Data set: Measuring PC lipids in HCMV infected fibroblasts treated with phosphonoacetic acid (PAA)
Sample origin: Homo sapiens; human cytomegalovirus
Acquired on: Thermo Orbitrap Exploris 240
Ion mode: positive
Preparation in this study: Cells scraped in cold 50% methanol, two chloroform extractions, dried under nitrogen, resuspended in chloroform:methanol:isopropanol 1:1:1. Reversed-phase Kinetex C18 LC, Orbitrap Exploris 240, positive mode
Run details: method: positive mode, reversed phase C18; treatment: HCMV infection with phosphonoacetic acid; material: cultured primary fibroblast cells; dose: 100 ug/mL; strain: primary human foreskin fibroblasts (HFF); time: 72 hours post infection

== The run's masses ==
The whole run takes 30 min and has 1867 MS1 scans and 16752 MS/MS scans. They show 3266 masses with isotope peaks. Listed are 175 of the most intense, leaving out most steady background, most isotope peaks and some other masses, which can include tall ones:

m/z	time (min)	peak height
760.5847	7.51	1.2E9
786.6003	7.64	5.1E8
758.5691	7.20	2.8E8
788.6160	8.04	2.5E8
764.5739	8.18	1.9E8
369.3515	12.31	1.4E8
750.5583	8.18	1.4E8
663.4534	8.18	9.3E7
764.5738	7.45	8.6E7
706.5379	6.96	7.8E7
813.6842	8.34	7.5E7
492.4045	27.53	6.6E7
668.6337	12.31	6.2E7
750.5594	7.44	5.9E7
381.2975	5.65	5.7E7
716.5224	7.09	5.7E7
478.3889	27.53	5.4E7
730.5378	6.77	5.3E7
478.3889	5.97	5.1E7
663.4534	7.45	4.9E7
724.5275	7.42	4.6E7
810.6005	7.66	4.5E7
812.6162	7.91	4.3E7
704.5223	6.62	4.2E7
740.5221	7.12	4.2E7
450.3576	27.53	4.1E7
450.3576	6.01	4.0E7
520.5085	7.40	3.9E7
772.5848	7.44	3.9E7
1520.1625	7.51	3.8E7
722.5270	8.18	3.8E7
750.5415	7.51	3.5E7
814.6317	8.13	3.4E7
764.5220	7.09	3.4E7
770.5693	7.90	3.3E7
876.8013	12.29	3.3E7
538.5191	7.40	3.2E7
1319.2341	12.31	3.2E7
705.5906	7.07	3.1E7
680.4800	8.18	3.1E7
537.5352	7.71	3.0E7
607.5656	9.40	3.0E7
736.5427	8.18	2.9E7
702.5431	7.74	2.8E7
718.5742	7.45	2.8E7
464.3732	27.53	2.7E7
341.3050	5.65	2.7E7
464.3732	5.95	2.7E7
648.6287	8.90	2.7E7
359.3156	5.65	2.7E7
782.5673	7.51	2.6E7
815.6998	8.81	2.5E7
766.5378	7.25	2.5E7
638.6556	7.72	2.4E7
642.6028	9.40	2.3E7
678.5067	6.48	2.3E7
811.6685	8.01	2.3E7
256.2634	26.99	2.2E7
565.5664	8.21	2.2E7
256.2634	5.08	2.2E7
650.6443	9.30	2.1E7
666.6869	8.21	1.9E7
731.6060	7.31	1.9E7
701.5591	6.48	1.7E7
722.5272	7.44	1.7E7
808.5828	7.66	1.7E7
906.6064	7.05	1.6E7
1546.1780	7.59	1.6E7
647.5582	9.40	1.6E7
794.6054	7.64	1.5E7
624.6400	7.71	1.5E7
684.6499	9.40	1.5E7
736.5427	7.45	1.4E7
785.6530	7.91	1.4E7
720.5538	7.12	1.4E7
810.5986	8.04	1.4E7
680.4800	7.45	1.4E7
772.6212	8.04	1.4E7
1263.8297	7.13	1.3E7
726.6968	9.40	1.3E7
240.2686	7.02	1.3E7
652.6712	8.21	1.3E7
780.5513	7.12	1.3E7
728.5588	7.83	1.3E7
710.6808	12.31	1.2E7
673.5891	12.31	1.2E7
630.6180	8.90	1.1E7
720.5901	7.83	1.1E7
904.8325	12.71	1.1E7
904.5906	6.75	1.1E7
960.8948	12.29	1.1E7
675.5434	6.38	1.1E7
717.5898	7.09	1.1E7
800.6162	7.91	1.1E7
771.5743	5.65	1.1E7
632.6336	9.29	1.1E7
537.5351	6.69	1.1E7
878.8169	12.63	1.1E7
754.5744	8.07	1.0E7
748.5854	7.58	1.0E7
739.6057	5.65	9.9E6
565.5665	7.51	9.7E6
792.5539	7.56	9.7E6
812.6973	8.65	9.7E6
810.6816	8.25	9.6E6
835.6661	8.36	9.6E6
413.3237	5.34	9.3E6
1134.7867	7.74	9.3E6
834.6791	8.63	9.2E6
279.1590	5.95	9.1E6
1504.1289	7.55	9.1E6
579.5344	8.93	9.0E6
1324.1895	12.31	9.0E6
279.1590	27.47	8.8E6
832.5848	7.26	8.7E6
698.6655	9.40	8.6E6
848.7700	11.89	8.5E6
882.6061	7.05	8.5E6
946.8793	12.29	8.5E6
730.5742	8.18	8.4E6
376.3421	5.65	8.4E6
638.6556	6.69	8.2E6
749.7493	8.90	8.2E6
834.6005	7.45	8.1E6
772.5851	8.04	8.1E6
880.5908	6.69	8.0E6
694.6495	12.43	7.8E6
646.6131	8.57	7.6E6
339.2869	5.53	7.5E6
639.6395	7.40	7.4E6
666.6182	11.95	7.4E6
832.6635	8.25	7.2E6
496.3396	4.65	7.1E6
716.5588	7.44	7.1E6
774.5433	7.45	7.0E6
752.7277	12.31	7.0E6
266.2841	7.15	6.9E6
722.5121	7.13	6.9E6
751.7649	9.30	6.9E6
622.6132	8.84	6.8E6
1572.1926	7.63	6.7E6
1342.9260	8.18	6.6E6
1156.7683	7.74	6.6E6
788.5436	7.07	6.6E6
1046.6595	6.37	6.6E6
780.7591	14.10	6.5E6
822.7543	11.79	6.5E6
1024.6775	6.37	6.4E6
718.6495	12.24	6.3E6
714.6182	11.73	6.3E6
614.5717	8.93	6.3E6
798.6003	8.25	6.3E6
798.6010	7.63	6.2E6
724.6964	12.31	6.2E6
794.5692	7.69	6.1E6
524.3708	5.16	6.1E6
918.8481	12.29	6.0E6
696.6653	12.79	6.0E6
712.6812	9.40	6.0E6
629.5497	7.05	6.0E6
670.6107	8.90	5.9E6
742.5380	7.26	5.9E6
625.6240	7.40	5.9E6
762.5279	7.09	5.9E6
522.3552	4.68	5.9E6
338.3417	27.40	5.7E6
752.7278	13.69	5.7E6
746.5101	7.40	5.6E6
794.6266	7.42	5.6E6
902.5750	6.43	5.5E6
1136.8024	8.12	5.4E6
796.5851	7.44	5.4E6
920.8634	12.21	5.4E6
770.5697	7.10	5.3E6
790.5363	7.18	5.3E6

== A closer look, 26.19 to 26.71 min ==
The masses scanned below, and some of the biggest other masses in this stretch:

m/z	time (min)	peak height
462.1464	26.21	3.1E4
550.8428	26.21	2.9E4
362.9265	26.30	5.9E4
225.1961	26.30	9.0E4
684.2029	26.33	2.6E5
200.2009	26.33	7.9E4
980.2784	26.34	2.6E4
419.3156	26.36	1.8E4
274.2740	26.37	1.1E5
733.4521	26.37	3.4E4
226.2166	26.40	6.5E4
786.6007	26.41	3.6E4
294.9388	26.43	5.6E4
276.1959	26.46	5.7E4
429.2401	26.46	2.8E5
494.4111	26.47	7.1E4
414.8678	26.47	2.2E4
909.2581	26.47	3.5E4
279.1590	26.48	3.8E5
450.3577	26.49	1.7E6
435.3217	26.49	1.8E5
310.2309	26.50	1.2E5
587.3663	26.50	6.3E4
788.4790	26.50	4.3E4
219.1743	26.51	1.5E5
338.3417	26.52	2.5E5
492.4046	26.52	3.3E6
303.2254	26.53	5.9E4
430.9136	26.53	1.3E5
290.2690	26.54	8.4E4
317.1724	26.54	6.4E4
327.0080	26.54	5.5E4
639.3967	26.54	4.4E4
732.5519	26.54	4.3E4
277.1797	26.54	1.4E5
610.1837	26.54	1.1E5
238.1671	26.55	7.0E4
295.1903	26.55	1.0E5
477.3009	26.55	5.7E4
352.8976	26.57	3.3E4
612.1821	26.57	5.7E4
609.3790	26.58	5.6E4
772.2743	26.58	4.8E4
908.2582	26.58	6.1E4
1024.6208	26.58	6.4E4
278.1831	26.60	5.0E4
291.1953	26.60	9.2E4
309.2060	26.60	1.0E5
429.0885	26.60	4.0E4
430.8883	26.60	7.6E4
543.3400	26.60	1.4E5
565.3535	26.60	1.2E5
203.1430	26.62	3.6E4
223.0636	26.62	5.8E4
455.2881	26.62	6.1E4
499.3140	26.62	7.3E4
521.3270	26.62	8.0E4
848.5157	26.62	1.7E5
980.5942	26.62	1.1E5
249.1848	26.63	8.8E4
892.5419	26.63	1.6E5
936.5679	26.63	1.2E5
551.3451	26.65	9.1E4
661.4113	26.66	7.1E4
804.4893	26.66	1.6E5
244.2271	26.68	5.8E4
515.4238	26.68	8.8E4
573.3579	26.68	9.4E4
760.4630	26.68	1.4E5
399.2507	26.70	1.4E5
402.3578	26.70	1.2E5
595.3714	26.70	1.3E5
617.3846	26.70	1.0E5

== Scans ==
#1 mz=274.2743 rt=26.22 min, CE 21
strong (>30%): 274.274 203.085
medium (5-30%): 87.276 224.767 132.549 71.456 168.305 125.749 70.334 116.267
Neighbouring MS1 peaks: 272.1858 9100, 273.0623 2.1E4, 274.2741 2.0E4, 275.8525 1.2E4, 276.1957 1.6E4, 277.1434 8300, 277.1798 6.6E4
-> Tentative composition C16H36NO2+. This ion alone may not settle the call.

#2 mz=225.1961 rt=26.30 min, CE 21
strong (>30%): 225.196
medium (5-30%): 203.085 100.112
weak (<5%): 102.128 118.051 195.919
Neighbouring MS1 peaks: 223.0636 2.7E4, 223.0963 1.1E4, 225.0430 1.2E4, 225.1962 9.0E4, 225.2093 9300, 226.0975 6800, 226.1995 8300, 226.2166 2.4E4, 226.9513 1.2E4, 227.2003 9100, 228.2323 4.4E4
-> Tentative composition C13H25N2O+.

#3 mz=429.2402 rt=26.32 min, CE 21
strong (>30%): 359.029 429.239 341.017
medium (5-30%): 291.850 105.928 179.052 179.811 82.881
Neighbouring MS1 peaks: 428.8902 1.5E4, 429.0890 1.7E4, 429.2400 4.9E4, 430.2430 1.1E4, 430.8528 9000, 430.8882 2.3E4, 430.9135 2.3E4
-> Likely siloxane background ion. A better scan would help confirm this. (p = 0.93)

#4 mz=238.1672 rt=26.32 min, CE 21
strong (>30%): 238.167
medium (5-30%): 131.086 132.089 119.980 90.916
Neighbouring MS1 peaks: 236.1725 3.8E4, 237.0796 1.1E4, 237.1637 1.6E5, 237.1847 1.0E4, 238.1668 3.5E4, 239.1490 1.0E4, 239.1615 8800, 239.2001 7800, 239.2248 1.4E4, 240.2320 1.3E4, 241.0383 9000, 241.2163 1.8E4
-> The ion is C18H21+. The selected precursor is its M+1 isotope peak.

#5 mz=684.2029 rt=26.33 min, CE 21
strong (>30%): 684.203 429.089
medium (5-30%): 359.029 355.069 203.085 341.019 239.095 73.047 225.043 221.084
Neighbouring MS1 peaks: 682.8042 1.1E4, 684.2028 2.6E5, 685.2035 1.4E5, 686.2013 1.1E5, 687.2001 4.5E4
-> Likely siloxane background ion. (p = 0.95)

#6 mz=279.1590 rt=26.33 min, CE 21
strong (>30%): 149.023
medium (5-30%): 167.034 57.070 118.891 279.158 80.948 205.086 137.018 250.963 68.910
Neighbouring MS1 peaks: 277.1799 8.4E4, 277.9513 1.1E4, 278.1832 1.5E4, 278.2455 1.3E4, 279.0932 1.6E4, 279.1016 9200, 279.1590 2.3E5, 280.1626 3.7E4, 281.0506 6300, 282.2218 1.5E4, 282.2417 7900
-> Ion C16H23O4+, likely [M+H]+ of C16H22O4; structure open. (p = 0.95).
Fragment ions:
- 57.070 C4H9+
- 149.023 C8H5O3+ loss of C8H18O
- 167.034 C8H7O4+ loss of C8H16
- 205.086 C12H13O3+ loss of C4H10O
- 279.158 C16H23O4+ (precursor)

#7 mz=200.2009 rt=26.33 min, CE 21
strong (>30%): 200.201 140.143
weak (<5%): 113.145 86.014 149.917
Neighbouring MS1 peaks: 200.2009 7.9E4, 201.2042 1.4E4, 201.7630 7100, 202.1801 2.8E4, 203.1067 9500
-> Ion C12H26NO+, likely [M+H]+ of C12H25NO; structure open. (p = 0.78).
Fragment ions:
- 140.143 C9H18N+ loss of C3H8O
- 200.201 C12H26NO+ (precursor)

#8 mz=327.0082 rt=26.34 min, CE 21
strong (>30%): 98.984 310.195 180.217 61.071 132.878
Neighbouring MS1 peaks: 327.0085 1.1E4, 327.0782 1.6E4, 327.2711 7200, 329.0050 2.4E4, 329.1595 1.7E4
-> Tentative composition C9H19Cl3O4P+. A better scan would help confirm this. The spectrum may be mixed.

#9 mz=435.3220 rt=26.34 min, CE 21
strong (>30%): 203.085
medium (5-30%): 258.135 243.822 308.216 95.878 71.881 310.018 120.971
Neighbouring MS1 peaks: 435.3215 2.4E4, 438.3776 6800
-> Tentative formulas, best first: C25H43N2O4+, score 0.11.

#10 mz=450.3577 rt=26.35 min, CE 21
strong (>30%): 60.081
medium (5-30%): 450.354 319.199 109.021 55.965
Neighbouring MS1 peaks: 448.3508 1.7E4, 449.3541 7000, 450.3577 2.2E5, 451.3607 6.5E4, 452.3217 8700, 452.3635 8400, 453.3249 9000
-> Tentative composition C27H48NO4+. (p = 0.60).
Fragment ions:
- 60.081 C3H10N+
- 450.354 C27H48NO4+ (precursor)

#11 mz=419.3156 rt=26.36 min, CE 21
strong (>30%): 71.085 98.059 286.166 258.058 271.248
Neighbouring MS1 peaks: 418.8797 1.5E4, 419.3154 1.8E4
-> Tentative composition C26H43O4+. Much of the strong signal is not assigned to this ion.

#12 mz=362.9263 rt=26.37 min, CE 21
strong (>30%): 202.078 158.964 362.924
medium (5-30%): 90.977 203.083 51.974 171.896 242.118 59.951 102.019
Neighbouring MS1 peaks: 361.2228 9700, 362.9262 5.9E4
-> Likely salt cluster ion. (p = 0.86)

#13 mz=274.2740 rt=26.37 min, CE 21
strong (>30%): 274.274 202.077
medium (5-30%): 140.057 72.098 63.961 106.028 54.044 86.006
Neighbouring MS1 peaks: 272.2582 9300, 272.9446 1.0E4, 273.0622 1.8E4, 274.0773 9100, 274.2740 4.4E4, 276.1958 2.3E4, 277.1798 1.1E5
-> Tentative composition C16H36NO2+. This ion alone may not settle the call.

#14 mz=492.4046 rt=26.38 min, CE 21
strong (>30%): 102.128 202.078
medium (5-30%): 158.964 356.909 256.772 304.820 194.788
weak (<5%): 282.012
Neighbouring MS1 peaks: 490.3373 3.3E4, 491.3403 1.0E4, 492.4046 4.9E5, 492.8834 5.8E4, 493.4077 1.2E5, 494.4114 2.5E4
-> Tentatively CCCCCCNC(=O)CCC(C)C1CCC2C3C(O)CC4CC(O)CCC4(C)C3CC(O)C12C or a related isomer (C30H53NO4, [M+H]+). A better scan would help confirm this. (p = 0.67).
Fragment ions:
- 102.128 C6H16N+
Possible structures for C30H53NO4 [M+H]+ (probability):
- CCCCCCNC(=O)CCC(C)C1CCC2C3C(O)CC4CC(O)CCC4(C)C3CC(O)C12C: 0.36
- CCCCCCNC(=O)CCC(C)C1CCC2C3C(O)C(O)C4CC(O)CCC4(C)C3CCC12C (in silico): 0.05
- not listed: 0.59

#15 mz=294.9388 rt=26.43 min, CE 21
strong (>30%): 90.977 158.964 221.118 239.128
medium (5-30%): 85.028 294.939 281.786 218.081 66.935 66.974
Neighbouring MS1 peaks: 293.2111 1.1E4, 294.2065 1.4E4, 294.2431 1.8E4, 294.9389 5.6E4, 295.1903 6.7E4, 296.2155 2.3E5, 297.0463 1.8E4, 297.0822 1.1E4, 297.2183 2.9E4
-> Likely salt cluster ion. (p = 0.80) The spectrum may be mixed.

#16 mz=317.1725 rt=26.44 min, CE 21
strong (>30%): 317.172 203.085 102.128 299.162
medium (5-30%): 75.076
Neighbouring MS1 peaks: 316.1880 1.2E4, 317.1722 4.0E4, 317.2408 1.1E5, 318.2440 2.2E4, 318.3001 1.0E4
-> Tentative composition C17H26NaO4+. This ion alone may not settle the call. Much of the strong signal is not assigned to this ion. The spectrum may be mixed.

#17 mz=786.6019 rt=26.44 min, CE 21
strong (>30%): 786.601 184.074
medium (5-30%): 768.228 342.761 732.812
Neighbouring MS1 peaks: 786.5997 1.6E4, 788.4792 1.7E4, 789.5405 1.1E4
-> Tentative composition C44H85NO8P+. A better scan would help confirm this. (p = 0.84).
Fragment ions:
- 184.074 C5H15NO4P+
- 786.601 C44H85NO8P+ (precursor)

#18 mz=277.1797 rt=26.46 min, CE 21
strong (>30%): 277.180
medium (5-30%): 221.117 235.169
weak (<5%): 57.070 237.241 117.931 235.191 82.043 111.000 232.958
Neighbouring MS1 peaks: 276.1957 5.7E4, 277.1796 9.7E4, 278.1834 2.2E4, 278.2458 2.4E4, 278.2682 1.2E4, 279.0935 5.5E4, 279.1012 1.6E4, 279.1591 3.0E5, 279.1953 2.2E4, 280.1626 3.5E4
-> Tentative composition C17H25O3+. (p = 0.88).
Fragment ions:
- 57.070 C4H9+
- 221.117 C13H17O3+ loss of C4H8
- 235.169 C15H23O2+ loss of C2H2O
- 277.180 C17H25O3+ (precursor)
Possible structures for C17H24O3 [M+H]+ (probability):
- (2,6-ditert-butyl-4-formylphenyl) acetate, CC(=O)Oc1c(C(C)(C)C)cc(C=O)cc1C(C)(C)C: 0.12
- COc1cc(O)c(CC=C(C)C)c(O)c1C=CC(C)C: 0.03
- (6-tert-butyl-2,2,4-trimethyl-3H-1-benzofuran-5-yl) acetate, CC(=O)Oc1c(C(C)(C)C)cc2c(c1C)CC(C)(C)O2: 0.03
- not listed: 0.82

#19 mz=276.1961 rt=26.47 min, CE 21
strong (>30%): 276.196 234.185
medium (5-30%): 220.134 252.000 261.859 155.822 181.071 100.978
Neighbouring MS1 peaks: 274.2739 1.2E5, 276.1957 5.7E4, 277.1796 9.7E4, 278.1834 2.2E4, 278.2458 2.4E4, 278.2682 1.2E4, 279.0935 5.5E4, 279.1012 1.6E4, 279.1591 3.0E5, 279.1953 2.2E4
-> The ion is C17H26NO2+. A better scan would help confirm this. (p = 0.96).
Fragment ions:
- 220.134 C13H18NO2+ loss of C4H8
- 234.185 C15H24NO+ loss of C2H2O
- 276.196 C17H26NO2+ (precursor)

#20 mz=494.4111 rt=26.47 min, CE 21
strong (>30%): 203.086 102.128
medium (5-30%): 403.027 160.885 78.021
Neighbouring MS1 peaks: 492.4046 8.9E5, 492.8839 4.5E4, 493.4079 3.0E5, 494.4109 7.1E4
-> Tentative formulas, best first: C32H52N3O+, score 0.11.

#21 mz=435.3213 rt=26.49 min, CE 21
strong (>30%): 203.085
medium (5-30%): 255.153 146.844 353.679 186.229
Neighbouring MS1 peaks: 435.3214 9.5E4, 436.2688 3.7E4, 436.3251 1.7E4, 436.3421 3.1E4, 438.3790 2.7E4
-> Tentative formulas, best first: C25H43N2O4+, score 0.14.

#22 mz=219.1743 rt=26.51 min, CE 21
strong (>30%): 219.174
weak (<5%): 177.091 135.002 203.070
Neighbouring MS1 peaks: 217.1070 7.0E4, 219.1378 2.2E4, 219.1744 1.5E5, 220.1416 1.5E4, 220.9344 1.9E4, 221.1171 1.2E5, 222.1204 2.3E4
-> Tentative composition C15H23O+. A better scan would help confirm this.

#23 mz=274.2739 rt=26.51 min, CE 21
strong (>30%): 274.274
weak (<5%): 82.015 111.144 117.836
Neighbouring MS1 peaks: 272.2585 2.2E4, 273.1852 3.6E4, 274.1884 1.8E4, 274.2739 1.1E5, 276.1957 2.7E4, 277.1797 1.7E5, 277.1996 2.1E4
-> Tentative composition C16H36NO2+.

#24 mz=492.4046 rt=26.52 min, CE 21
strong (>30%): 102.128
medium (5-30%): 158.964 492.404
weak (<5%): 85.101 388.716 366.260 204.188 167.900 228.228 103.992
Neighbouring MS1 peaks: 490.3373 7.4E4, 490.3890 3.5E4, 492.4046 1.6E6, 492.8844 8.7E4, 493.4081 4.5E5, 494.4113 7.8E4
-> Tentatively CCCCCCNC(=O)CCC(C)C1CCC2C3C(O)CC4CC(O)CCC4(C)C3CC(O)C12C or a related isomer (C30H53NO4, [M+H]+). (p = 0.62).
Fragment ions:
- 85.101 C6H13+
- 102.128 C6H16N+
- 492.404 C30H54NO4+ (precursor)
Possible structures for C30H53NO4 [M+H]+ (probability):
- CCCCCCNC(=O)CCC(C)C1CCC2C3C(O)CC4CC(O)CCC4(C)C3CC(O)C12C: 0.24
- CCCCCCNC(=O)CCC(C)C1CCC2C3C(O)C(O)C4CC(O)CCC4(C)C3CCC12C (in silico): 0.04
- not listed: 0.72

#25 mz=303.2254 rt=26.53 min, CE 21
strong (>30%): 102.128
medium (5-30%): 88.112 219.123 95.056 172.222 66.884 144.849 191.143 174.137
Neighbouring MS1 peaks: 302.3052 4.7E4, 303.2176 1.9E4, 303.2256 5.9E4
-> Not annotated.

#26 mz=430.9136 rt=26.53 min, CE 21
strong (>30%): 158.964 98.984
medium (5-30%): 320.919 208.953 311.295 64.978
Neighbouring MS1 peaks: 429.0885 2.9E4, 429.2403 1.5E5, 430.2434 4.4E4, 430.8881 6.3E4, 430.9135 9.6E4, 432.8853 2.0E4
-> Likely salt cluster ion. (p = 0.80) The spectrum may be mixed.

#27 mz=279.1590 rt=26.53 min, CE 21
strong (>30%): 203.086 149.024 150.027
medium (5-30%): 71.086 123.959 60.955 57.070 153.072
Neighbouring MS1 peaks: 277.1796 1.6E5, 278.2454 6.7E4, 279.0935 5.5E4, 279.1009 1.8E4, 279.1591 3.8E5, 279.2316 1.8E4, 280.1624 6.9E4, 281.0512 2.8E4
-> Ion C16H23O4+, likely [M+H]+ of C16H22O4; structure open. Much of the strong signal is not assigned to this ion.

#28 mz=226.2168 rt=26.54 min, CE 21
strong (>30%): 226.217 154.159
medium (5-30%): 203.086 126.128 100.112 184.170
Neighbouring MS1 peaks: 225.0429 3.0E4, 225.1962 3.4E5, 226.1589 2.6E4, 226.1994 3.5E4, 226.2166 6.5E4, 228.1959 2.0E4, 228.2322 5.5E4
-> Tentative composition C14H28NO+. (p = 0.62).
Fragment ions:
- 100.112 C6H14N+ loss of C8H14O
- 126.128 C8H16N+ loss of C6H12O
- 154.159 C10H20N+ loss of C4H8O
- 184.170 C11H22NO+ loss of C3H6
- 226.217 C14H28NO+ (precursor)

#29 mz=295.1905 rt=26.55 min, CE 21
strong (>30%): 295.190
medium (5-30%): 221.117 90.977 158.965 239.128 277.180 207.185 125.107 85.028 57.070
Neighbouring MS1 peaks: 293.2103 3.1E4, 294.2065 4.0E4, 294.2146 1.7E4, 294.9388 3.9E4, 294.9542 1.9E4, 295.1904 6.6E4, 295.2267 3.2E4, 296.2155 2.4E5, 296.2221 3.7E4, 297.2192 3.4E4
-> The ion is C17H27O4+. The spectrum may be mixed.

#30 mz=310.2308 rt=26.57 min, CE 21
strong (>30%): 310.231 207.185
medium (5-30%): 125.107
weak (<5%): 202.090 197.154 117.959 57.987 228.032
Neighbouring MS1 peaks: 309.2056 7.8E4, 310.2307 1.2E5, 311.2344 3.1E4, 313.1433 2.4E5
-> [M+H]+ of C17H31N3S; best candidate, uncertain: N,N'-dicyclohexylthiomorpholine-4-carboximidamide, C1CCC(N=C(NC2CCCCC2)N2CCSCC2)CC1. A better scan would help confirm this. (p = 0.52).
Fragment ions:
- 125.107 C7H13N2+ loss of C10H19NS
- 207.185 C13H23N2+ loss of C4H9NS
- 310.231 C17H32N3S+ (precursor)
Possible structures for C17H31N3S [M+H]+ (probability):
- N,N'-dicyclohexylthiomorpholine-4-carboximidamide, C1CCC(N=C(NC2CCCCC2)N2CCSCC2)CC1: 0.52
- not listed: 0.48

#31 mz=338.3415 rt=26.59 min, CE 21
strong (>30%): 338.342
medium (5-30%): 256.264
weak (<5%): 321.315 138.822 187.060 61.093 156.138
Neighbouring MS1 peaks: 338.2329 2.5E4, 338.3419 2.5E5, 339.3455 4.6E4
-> Tentative composition C22H44NO+. (p = 0.82).
Fragment ions:
- 156.138 C9H18NO+ loss of C13H26
- 256.264 C16H34NO+ loss of C6H10
- 321.315 C22H41O+ loss of NH3
- 338.342 C22H44NO+ (precursor)
Possible structures for C22H43NO [M+H]+ (probability):
- N-cyclohexylhexadecanamide, CCCCCCCCCCCCCCCC(=O)NC1CCCCC1: 0.20
- not listed: 0.80

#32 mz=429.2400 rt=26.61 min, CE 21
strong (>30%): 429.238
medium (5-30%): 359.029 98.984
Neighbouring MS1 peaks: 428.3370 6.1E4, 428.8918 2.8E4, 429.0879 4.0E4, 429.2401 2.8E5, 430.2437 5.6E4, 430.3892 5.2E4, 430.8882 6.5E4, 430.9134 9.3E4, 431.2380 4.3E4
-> Likely siloxane background ion. A better scan would help confirm this. (p = 0.93)

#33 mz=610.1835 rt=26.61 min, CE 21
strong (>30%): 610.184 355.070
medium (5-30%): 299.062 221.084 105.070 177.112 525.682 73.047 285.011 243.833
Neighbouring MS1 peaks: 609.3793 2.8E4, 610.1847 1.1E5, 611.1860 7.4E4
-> Likely siloxane background ion. A better scan would help confirm this. (p = 0.93)

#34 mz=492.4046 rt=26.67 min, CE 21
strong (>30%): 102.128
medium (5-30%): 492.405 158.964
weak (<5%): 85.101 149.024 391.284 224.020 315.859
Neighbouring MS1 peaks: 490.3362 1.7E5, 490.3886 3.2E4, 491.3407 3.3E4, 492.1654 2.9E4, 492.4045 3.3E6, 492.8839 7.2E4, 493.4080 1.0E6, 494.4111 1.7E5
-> [M+H]+ of C30H53NO4; best candidate, uncertain: CCCCCCNC(=O)CCC(C)C1CCC2C3C(O)CC4CC(O)CCC4(C)C3CC(O)C12C. (p = 0.51).
Fragment ions:
- 85.101 C6H13+
- 102.128 C6H16N+
- 492.405 C30H54NO4+ (precursor)
Possible structures for C30H53NO4 [M+H]+ (probability):
- CCCCCCNC(=O)CCC(C)C1CCC2C3C(O)CC4CC(O)CCC4(C)C3CC(O)C12C: 0.51
- CCCCCCNC(=O)CCC(C)C1CCC2C3C(O)C(O)C4CC(O)CCC4(C)C3CCC12C (in silico): 0.04
- not listed: 0.45

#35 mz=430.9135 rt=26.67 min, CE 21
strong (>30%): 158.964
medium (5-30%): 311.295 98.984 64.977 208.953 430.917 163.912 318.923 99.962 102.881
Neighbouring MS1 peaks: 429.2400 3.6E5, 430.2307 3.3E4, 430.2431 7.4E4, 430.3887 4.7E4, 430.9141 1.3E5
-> Likely salt cluster ion. (p = 0.80) The spectrum may be mixed.

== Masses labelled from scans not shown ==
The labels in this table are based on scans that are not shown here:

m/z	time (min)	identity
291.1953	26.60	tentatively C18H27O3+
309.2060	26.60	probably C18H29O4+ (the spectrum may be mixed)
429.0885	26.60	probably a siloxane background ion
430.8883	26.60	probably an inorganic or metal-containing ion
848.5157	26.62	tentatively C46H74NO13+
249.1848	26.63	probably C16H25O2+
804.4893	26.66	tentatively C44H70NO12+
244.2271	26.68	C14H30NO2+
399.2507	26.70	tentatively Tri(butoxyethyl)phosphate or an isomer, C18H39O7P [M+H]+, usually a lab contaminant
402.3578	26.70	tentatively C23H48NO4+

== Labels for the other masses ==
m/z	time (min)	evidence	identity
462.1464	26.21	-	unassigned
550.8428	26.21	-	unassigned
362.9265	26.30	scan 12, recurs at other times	probably a salt cluster ion (perhaps background, or a peak's tail)
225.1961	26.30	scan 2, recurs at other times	tentatively C13H25N2O+ (perhaps background, or a peak's tail)
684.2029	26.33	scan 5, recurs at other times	probably a siloxane background ion (perhaps background, or a peak's tail)
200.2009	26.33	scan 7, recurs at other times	probably C12H25NO [M+H]+ (perhaps background, or a peak's tail)
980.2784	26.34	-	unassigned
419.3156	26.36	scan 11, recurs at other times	tentatively C26H43O4+ (the spectrum may be mixed) (perhaps background, or a peak's tail)
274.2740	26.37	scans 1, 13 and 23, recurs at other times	tentatively C16H36NO2+ (perhaps background, or a peak's tail)
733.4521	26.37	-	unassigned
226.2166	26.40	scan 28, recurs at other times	tentatively C14H28NO+ (perhaps background, or a peak's tail)
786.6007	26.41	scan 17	tentatively C44H85NO8P+
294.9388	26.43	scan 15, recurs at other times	probably a salt cluster ion (perhaps background, or a peak's tail)
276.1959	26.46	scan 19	probably C17H26NO2+
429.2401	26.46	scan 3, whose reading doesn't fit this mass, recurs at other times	unassigned (perhaps background, or a peak's tail)
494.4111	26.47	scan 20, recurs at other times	unassigned (perhaps background, or a peak's tail)
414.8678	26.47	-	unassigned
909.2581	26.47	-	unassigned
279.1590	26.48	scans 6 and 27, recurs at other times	probably C16H22O4 [M+H]+ (perhaps background, or a peak's tail)
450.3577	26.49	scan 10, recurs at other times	tentatively C27H48NO4+ (perhaps background, or a peak's tail)
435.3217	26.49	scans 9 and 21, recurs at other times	unassigned (perhaps background, or a peak's tail)
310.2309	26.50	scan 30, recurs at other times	tentatively N,N'-dicyclohexylthiomorpholine-4-carboximidamide, C17H31N3S [M+H]+ (perhaps background, or a peak's tail)
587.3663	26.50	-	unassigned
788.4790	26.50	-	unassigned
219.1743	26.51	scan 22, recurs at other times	tentatively C15H23O+ (perhaps background, or a peak's tail)
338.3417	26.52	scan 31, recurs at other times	tentatively C22H44NO+ (perhaps background, or a peak's tail)
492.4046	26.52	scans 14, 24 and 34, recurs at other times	tentatively CCCCCCNC(=O)CCC(C)C1CCC2C3C(O)CC4CC(O)CCC4(C)C3CC(O)C12C or an isomer, C30H53NO4 [M+H]+ (perhaps background, or a peak's tail)
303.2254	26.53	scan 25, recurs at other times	unassigned (perhaps background, or a peak's tail)
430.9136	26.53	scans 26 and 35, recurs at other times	probably a salt cluster ion (perhaps background, or a peak's tail)
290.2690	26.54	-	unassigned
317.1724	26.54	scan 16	tentatively C17H26NaO4+ (the spectrum may be mixed)
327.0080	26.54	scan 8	tentatively C9H19Cl3O4P+ (the spectrum may be mixed)
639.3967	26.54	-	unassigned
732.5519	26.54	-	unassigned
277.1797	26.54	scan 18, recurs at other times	tentatively C17H25O3+ (perhaps background, or a peak's tail)
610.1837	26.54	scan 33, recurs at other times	probably a siloxane background ion (perhaps background, or a peak's tail)
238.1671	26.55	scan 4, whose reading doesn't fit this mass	unassigned
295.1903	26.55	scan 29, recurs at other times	probably C17H27O4+ (the spectrum may be mixed) (perhaps background, or a peak's tail)
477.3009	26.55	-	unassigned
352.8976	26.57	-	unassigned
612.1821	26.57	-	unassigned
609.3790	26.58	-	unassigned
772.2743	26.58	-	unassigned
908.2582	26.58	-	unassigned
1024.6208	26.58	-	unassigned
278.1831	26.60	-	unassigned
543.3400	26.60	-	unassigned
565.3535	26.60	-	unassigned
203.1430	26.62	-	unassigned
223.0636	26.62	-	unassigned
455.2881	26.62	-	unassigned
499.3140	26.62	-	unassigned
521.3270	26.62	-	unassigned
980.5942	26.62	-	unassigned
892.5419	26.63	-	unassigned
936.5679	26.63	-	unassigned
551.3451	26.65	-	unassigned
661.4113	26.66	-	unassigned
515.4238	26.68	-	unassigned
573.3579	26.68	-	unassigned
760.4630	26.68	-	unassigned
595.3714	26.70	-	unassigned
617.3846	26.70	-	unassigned